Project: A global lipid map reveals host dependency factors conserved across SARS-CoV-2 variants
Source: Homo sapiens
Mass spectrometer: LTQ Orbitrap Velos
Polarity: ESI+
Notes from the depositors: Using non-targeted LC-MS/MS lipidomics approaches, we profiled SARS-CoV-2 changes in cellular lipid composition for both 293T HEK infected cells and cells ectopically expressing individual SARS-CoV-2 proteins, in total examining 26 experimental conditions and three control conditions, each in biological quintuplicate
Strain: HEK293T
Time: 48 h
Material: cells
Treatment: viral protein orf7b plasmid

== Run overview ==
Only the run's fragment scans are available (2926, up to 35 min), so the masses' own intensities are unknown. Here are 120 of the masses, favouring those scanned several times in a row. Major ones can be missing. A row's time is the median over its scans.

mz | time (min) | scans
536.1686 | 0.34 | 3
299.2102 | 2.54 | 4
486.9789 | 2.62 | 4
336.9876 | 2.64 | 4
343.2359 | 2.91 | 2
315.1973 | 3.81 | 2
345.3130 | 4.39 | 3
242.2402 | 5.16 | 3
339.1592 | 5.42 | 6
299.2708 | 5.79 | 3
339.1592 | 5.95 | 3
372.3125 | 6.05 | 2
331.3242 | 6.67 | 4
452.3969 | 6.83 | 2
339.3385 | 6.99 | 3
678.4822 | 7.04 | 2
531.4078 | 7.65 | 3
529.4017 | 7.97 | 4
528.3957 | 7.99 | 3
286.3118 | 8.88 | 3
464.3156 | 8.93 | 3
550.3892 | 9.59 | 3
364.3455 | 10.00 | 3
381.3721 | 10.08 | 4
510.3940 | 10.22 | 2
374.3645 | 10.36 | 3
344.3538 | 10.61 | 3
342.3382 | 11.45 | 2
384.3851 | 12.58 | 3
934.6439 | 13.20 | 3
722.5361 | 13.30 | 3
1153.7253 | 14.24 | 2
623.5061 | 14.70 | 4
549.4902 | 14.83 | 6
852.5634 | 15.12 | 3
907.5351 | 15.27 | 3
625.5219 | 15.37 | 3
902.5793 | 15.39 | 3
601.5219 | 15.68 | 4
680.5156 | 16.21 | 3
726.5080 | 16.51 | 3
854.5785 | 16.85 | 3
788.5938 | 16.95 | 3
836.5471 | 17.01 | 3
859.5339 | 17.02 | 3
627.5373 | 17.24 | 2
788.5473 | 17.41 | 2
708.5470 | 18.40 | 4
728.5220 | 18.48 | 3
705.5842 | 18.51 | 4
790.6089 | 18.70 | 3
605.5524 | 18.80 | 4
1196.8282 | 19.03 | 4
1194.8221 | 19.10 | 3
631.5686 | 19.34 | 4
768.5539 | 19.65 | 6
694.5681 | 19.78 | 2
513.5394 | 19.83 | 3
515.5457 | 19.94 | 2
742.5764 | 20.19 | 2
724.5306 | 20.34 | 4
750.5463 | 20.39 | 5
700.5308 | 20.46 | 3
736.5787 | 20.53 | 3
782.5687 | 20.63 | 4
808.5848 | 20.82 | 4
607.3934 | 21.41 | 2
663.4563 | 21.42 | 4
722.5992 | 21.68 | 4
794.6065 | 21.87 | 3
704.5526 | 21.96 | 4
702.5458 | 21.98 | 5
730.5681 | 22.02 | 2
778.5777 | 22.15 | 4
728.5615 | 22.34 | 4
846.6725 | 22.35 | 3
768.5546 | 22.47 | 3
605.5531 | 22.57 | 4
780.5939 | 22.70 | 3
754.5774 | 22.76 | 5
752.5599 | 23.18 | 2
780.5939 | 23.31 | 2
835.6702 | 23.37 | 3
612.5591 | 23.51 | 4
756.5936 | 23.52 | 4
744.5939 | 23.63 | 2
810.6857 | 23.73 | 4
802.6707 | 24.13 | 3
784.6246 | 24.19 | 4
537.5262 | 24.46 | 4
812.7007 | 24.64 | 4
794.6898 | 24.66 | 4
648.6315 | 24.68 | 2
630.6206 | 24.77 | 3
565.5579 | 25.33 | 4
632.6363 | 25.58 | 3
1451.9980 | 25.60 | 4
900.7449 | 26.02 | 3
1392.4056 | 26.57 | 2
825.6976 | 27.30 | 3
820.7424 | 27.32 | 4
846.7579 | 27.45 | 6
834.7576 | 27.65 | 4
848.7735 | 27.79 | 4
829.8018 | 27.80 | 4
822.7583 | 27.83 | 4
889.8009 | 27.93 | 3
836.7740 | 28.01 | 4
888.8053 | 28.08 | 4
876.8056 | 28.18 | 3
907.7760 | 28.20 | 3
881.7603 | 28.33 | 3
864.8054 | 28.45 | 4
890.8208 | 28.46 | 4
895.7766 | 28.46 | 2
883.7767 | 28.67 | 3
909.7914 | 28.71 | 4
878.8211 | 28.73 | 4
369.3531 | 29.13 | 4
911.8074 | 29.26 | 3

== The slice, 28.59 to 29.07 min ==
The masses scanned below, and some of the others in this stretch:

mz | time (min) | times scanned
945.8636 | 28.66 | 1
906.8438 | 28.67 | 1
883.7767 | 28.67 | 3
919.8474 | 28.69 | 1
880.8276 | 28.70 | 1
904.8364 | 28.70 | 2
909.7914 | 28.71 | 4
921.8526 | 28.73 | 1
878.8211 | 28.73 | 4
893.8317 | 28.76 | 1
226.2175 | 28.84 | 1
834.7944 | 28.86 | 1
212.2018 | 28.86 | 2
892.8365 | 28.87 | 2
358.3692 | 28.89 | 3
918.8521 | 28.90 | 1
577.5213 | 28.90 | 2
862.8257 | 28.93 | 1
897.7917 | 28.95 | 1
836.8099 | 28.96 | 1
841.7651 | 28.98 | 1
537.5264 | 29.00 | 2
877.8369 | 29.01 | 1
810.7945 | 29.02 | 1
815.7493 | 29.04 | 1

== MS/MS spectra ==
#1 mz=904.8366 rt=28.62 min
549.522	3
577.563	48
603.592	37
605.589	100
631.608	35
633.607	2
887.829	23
Composition C57H110NO6+; not identified further. This scan alone may not settle the call.

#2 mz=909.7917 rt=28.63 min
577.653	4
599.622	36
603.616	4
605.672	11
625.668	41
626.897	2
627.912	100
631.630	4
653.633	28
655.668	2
Composition C57H106NaO6+; not identified further. This scan alone may not settle the call.

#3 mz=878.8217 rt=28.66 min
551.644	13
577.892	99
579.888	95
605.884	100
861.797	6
Tentative composition C55H108NO6+. This scan alone may not settle the call. Much of the strong signal is not assigned to this ion.

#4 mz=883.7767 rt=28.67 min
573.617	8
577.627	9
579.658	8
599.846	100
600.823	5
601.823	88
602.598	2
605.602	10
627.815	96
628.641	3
Composition C55H104NaO6+; not identified further. This scan alone may not settle the call. Much of the strong signal is not assigned to this ion.

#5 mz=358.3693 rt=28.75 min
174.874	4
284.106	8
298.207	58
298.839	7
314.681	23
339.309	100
Tentative composition C22H48NO2+.

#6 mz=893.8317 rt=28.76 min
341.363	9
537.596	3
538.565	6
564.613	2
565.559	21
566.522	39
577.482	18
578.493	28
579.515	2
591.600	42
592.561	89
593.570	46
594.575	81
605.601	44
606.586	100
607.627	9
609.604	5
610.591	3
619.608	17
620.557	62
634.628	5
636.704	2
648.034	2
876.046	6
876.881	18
Tentative composition C55H109N2O6+. Another ion of the same compound would help confirm this.

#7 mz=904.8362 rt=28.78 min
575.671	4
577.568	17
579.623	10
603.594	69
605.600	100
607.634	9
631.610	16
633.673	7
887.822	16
Composition C57H110NO6+; not identified further. This scan alone may not settle the call.

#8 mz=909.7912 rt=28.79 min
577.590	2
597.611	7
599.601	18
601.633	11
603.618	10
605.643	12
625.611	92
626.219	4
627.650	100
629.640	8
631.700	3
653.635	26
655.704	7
Composition C57H106NaO6+; not identified further. This scan alone may not settle the call.

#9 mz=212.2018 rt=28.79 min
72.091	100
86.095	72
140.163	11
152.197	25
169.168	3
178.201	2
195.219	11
Tentative composition C13H26NO+. Much of the strong signal is not assigned to this ion.

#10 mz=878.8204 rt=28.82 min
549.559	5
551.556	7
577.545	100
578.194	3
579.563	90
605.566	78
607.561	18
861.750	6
Tentative composition C55H108NO6+.

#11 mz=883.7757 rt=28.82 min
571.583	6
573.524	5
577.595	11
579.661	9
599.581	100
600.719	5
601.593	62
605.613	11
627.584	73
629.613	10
Composition C55H104NaO6+; not identified further. This scan alone may not settle the call.

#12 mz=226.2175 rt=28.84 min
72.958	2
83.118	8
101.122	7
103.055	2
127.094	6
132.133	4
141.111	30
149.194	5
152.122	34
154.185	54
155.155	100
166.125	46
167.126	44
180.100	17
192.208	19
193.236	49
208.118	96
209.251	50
Tentative composition C14H28NO+. This scan alone may not settle the call. Much of the strong signal is not assigned to this ion.

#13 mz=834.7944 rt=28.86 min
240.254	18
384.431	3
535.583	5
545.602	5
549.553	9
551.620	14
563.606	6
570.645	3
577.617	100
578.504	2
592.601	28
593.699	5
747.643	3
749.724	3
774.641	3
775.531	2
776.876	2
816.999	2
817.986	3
Tentative composition C53H104NO5+.
Peaks:
  535.583 = C37H75O+

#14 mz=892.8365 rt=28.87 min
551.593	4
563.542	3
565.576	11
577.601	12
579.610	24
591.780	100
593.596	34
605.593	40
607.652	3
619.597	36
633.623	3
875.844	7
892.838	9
Tentative composition C56H110NO6+.

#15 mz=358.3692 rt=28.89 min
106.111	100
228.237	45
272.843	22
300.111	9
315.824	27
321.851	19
Tentative composition C22H48NO2+. Much of the strong signal is not assigned to this ion.

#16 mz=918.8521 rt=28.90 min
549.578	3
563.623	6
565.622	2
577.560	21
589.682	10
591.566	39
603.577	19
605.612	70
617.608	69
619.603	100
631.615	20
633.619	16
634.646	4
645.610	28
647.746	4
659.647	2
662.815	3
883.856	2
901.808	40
Tentative composition C58H112NO6+.

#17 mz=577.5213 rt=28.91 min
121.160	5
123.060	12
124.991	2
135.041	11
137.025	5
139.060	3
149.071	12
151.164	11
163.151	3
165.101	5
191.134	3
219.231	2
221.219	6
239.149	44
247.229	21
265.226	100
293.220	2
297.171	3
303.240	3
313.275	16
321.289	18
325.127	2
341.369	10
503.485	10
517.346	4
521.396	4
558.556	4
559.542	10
Tentative composition C37H69O4+. Much of the strong signal is not assigned to this ion.

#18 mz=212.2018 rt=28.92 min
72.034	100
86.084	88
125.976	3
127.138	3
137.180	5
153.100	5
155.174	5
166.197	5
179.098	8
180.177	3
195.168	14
Tentative composition C13H26NO+. Much of the strong signal is not assigned to this ion.

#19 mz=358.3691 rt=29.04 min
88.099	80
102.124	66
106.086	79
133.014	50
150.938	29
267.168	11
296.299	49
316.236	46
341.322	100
Tentative composition C22H48NO2+.

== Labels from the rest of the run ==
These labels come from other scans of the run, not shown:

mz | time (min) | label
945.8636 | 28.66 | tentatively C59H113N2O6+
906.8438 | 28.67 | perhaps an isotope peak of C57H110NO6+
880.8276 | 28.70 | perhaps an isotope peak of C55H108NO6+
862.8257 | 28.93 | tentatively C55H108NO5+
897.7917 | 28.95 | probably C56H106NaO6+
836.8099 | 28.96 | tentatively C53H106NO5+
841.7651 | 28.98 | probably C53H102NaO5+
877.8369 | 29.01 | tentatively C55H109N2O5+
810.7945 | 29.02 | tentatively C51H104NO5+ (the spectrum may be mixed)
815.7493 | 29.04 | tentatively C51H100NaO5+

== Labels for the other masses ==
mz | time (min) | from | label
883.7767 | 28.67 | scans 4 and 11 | probably C55H104NaO6+ (the spectrum may be mixed)
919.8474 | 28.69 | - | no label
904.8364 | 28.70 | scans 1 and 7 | probably C57H110NO6+
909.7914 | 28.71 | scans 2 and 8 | probably C57H106NaO6+
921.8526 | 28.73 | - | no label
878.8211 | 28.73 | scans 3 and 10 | tentatively C55H108NO6+ (the spectrum may be mixed)
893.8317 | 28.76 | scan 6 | tentatively C55H109N2O6+
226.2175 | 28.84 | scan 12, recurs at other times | tentatively C14H28NO+ (the spectrum may be mixed) (perhaps background, or a peak's tail)
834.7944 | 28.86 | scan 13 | tentatively C53H104NO5+
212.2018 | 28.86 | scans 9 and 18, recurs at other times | tentatively C13H26NO+ (the spectrum may be mixed) (perhaps background, or a peak's tail)
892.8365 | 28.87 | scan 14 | tentatively C56H110NO6+
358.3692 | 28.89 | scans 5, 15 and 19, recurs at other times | tentatively C22H48NO2+ (perhaps background, or a peak's tail)
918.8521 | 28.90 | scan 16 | tentatively C58H112NO6+
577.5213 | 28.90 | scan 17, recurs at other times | tentatively C37H69O4+ (the spectrum may be mixed) (perhaps background, or a peak's tail)
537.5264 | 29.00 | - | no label